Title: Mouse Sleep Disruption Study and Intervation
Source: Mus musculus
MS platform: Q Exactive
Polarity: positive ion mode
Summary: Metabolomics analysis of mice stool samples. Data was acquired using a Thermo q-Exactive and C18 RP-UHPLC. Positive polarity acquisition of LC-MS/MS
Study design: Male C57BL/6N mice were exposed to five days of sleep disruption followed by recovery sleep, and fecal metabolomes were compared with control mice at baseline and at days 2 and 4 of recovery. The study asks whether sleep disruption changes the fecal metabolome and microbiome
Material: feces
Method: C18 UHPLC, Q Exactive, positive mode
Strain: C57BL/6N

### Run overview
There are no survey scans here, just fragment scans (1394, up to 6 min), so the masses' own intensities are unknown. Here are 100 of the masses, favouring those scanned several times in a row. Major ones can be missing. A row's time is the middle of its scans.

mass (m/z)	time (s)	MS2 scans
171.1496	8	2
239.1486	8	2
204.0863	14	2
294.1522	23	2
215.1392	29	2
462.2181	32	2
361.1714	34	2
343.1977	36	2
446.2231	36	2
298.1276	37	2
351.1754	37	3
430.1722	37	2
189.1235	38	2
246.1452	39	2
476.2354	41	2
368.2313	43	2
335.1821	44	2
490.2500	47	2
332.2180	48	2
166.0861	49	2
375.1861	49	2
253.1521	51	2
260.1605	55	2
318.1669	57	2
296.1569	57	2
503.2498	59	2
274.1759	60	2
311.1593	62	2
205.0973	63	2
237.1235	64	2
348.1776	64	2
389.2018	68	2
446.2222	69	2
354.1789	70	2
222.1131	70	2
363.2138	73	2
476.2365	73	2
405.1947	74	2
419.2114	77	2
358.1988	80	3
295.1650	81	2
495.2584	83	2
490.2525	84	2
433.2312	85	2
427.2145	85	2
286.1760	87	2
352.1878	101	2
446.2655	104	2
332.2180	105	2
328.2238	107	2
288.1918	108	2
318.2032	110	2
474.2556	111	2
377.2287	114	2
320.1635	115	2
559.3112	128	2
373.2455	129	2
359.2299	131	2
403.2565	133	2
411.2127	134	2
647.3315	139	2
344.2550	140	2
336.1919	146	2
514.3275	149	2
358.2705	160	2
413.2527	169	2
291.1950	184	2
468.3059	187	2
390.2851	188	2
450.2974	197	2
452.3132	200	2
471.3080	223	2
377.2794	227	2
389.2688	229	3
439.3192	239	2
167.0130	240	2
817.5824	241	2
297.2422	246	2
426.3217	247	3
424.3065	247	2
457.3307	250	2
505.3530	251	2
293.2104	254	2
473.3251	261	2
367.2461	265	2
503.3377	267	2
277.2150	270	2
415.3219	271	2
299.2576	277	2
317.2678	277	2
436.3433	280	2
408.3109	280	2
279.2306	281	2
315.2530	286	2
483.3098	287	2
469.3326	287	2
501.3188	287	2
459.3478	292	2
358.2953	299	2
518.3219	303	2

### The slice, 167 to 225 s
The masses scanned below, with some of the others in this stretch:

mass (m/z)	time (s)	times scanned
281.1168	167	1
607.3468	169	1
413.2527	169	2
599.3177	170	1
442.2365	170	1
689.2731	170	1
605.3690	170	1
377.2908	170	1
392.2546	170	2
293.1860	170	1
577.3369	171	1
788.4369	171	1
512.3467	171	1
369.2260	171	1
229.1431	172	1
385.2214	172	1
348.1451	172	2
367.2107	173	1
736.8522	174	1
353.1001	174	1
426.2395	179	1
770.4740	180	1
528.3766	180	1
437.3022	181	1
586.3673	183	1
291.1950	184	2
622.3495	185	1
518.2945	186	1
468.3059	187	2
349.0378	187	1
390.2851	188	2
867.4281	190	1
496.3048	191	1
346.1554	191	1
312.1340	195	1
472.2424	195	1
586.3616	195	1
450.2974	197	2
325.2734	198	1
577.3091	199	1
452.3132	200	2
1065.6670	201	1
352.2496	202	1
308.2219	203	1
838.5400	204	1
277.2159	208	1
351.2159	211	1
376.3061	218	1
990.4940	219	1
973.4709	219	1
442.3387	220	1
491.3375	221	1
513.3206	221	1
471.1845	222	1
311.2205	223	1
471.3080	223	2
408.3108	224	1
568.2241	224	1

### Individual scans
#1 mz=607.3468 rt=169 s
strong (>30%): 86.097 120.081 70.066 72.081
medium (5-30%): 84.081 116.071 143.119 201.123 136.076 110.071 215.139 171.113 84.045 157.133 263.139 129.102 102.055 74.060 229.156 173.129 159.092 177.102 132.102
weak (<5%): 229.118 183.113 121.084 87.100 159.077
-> Ion C32H48N4NaO6+, likely [2M+Na]+ of C16H24N2O3; structure open. Confidence 0.92. Class: Carboxylic acids and derivatives. This ion alone may not settle the call.

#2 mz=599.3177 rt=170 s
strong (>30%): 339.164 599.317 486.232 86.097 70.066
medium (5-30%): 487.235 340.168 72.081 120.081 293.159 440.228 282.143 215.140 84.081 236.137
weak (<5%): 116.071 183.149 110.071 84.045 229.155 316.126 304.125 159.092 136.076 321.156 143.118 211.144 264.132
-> Fragments: 486.232 C22H33N5NaO6+, 86.097 C5H12N+, 72.081 C4H10N+, 70.066 C4H8N+. Ion C28H44N6NaO7+, likely [M+Na]+ of C28H44N6O7; structure open. Confidence 0.95. Class: Polypeptides.

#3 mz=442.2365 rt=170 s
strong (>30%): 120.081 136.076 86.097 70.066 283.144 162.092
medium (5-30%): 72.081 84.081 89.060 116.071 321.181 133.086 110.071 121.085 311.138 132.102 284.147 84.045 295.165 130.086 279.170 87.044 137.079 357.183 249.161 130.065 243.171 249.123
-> Best ion formula, uncertain: C24H32N3O5+. A better scan would help confirm this. Confidence 0.63.
Possible structures for C24H31N3O5 [M+H]+ (probability): Tyr-Phe-Leu, CC(C)CC(NC(=O)C(Cc1ccccc1)NC(=O)C(N)Cc1ccc(O)cc1)C(=O)O (5%) | Phe-Tyr-Leu, CC(C)CC(NC(=O)C(Cc1ccc(O)cc1)NC(=O)C(N)Cc1ccccc1)C(=O)O (4%) | Phe-Tyr-Ile, CCC(C)C(NC(=O)C(Cc1ccc(O)cc1)NC(=O)C(N)Cc1ccccc1)C(=O)O (3%) | something else (88%)

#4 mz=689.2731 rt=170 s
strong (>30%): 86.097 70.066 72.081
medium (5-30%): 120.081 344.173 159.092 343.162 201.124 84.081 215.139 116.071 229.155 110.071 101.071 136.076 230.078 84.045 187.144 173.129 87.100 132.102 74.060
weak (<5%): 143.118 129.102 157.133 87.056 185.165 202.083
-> Small ions: 159.092 C10H11N2+, 86.097 C5H12N+, 84.081 C5H10N+, 72.081 C4H10N+, 70.066 C4H8N+. Often a marker: 159.092 (tryptophan immonium), 70.066 (proline immonium); isomers are possible. Candidate ion formulas, none certain: C25H45N4O18+, score 0.13.

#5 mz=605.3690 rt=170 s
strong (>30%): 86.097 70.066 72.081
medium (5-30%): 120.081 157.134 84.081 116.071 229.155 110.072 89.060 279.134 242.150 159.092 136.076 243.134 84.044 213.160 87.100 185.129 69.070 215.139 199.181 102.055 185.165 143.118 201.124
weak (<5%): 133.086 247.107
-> Assigned ions: 157.134 C8H17N2O+, 86.097 C5H12N+, 72.081 C4H10N+, 70.066 C4H8N+. Ion formula C30H49N6O7+; adduct and structure open. Confidence 0.93.

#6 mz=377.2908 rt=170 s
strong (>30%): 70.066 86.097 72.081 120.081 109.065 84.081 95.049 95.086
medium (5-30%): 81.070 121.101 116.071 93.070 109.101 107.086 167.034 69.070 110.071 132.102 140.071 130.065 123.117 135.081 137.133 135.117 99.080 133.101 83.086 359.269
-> Small ions: 109.065 C7H9O+, 86.097 C5H12N+, 84.081 C5H10N+, 72.081 C4H10N+, 70.066 C4H8N+. Often a marker: 86.097 (leucine or isoleucine immonium), 84.081 (lysine or pipecolate immonium), 70.066 (proline immonium); isomers are possible. Candidate ion formulas, none certain: C21H37N4O2+, score 0.27.

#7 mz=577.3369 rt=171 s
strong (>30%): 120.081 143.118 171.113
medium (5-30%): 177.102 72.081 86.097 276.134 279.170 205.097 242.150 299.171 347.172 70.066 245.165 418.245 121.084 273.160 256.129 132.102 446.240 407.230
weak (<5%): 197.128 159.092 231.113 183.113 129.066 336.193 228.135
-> Elutes with scan 2, and together they fit one molecule, C28H44N6O7, as [M+Na]+ there and [M+H]+ here. The ion is then C28H45N6O7+.

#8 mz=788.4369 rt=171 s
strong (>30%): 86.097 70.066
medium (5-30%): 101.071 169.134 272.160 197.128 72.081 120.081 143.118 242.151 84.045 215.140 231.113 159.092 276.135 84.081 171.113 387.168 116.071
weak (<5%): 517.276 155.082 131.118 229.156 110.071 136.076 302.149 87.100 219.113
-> Small ions: 143.118 C7H15N2O+, 101.071 C4H9N2O+, 86.097 C5H12N+, 72.081 C4H10N+, 70.066 C4H8N+. Often a marker: 86.097 (leucine or isoleucine immonium), 70.066 (proline immonium); isomers are possible.

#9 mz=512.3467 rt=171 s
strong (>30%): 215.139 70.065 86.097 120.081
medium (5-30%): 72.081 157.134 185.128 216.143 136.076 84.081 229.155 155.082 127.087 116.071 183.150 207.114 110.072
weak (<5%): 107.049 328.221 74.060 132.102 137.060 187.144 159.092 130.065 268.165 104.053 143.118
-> Peaks explained: 215.139 C10H19N2O3+, 86.097 C5H12N+, 72.081 C4H10N+, 70.065 C4H8N+. Best ion formula, uncertain: C25H46N5O6+. Confidence 0.59.

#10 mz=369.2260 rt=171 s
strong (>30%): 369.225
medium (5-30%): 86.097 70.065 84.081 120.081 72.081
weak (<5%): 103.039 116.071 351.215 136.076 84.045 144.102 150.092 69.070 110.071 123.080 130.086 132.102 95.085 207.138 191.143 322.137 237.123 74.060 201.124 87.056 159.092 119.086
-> Losses from the precursor: H2O to 351.215. Small ions: 103.039 C4H7O3+, 86.097 C5H12N+, 84.081 C5H10N+, 72.081 C4H10N+, 70.065 C4H8N+. Often a marker: 86.097 (leucine or isoleucine immonium), 84.081 (lysine or pipecolate immonium), 70.065 (proline immonium); isomers are possible.

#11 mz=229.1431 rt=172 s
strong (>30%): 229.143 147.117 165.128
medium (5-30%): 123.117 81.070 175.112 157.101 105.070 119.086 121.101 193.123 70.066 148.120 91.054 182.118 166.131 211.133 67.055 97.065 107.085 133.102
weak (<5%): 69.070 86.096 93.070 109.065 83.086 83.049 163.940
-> Losses from the precursor: 2 H2O to 193.123, 3 H2O to 175.112, CH2O2 + H2O to 165.128. Small ions: 165.128 C11H17O+, 123.117 C9H15+, 121.101 C9H13+, 81.070 C6H9+, 70.066 C4H8N+.

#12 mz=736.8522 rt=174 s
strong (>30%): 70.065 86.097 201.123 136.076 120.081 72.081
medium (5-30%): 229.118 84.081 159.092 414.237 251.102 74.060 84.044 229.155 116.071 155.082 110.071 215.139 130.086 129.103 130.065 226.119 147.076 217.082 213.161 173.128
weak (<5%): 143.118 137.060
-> Small ions: 159.092 C10H11N2+, 86.097 C5H12N+, 84.081 C5H10N+, 72.081 C4H10N+, 70.065 C4H8N+. Often a marker: 159.092 (tryptophan immonium), 86.097 (leucine or isoleucine immonium), 84.081 (lysine or pipecolate immonium); isomers are possible.

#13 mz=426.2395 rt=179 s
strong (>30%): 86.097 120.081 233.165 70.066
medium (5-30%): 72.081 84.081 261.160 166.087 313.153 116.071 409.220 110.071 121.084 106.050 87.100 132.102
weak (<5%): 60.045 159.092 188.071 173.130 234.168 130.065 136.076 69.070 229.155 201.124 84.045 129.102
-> Fragments: 233.165 C14H21N2O+, 86.097 C5H12N+. Ion C24H32N3O4+, likely [M+H]+ of C24H31N3O4; structure open. Confidence 0.99. Class: Polypeptides.
Possible structures for C24H31N3O4 [M+H]+ (probability): Ile-Phe-Phe, CCC(C)C(N)C(=O)NC(Cc1ccccc1)C(=O)NC(Cc1ccccc1)C(=O)O (44%) | Leu-Phe-Phe, CC(C)CC(N)C(=O)NC(Cc1ccccc1)C(=O)NC(Cc1ccccc1)C(=O)O (9%) | something else (47%)

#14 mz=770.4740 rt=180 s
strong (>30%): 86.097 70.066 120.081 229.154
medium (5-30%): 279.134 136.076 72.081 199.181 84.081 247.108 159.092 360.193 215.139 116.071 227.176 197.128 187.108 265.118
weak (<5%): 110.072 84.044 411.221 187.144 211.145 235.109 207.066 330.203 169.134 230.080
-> Small ions: 136.076 C8H10NO+, 86.097 C5H12N+, 84.081 C5H10N+, 72.081 C4H10N+, 70.066 C4H8N+. Often a marker: 136.076 (tyrosine immonium), 86.097 (leucine or isoleucine immonium), 70.066 (proline immonium); isomers are possible.

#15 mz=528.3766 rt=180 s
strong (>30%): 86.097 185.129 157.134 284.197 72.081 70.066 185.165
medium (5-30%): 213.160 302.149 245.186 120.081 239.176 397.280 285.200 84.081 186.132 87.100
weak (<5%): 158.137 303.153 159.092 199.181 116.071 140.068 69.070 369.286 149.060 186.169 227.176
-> Assigned product ions: 284.197 C14H26N3O3+, 185.129 C9H17N2O2+, 157.134 C8H17N2O+, 86.097 C5H12N+. Ion C26H50N5O6+, likely [M+H]+ of C26H49N5O6; structure open. Confidence 0.97.

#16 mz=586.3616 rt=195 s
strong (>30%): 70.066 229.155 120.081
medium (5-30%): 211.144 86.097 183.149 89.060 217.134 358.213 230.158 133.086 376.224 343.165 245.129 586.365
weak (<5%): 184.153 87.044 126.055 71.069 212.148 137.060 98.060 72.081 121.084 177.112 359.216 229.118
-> Assigned ions: 229.155 C11H21N2O3+, 70.066 C4H8N+. Ion C31H48N5O6+, likely [M+H]+ of C31H47N5O6; structure open. Confidence 0.97.

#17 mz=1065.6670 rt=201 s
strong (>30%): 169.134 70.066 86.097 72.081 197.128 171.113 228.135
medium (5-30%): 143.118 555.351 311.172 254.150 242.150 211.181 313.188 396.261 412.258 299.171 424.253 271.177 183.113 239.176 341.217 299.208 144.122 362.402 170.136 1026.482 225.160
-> Small ions: 171.113 C8H15N2O2+, 143.118 C7H15N2O+, 86.097 C5H12N+, 72.081 C4H10N+, 70.066 C4H8N+. Often a marker: 86.097 (leucine or isoleucine immonium), 70.066 (proline immonium); isomers are possible.

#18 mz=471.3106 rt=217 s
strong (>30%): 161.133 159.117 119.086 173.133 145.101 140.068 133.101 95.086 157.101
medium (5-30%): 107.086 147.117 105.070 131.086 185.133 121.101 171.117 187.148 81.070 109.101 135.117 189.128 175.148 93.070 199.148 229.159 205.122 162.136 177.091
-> Peaks explained: 161.133 C12H17+, 159.117 C12H15+, 119.086 C9H11+. Ion formula C29H43O5+; adduct and structure open. Confidence 0.98.

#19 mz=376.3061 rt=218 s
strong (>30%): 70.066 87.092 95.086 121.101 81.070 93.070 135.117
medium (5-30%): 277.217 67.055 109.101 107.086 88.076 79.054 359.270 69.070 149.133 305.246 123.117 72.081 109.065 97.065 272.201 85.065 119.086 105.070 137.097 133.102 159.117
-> Ion formula C20H42NO5+; adduct and structure open. This ion alone may not settle the call. Confidence 0.93.

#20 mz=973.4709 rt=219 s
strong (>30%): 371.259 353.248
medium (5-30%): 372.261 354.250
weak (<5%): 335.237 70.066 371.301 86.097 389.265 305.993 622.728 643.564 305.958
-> Ion formula C48H77O16S2+; adduct and structure open. Confidence 0.95. Class: Steroids and steroid derivatives. This ion alone may not settle the call.

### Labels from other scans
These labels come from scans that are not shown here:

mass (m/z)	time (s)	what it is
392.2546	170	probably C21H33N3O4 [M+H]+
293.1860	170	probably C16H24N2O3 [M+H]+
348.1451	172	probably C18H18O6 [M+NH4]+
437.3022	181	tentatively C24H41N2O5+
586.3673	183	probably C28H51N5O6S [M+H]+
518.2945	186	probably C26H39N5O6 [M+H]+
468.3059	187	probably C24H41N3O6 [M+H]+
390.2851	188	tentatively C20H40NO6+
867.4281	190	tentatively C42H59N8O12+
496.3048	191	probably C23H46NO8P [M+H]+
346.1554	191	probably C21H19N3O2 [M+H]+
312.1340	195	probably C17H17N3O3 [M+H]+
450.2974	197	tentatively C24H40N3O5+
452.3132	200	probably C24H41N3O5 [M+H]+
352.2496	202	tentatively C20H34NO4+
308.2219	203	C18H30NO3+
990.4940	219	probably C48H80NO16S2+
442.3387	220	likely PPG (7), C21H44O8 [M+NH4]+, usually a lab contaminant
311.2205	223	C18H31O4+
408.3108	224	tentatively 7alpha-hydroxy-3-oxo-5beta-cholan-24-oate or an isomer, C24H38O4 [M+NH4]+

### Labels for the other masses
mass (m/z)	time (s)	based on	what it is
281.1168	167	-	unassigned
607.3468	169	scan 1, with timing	probably [2M+Na]+ of the molecule that gives 293.1860 (C16H24N2O3)
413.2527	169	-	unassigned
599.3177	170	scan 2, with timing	probably [M+Na]+ of the molecule that gives 577.3369 (C28H44N6O7)
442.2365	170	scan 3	tentatively C24H32N3O5+
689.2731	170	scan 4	unassigned
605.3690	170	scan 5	C30H49N6O7+
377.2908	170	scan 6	unassigned
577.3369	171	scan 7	probably C28H44N6O7 [M+H]+
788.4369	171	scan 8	unassigned
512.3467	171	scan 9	tentatively C25H46N5O6+
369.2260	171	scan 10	unassigned
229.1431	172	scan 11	unassigned
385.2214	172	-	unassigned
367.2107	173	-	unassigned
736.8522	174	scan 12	unassigned
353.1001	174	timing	probably [M+Na]+ of the molecule that gives 348.1451 (C18H18O6)
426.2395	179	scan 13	probably C24H31N3O4 [M+H]+
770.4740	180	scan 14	unassigned
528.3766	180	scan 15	probably C26H49N5O6 [M+H]+
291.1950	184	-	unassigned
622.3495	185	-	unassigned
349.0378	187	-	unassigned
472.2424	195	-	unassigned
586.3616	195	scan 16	probably C31H47N5O6 [M+H]+
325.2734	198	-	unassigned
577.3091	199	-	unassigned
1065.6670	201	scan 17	unassigned
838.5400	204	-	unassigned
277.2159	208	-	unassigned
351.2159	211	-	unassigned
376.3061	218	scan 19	probably C20H42NO5+
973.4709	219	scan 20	probably C48H77O16S2+
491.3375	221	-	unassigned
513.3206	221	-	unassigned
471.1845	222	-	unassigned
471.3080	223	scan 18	C29H43O5+
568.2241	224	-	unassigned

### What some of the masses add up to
- At 170 s, 2 masses probably come from one molecule, C16H24N2O3: 293.1860 [M+H]+ and 607.3468 [2M+Na]+.
- At 171 s, 2 masses probably come from one molecule, C28H44N6O7: 577.3369 [M+H]+ and 599.3177 [M+Na]+.
- At 172 s, 2 masses probably come from one molecule, C18H18O6: 348.1451 [M+NH4]+ and 353.1001 [M+Na]+.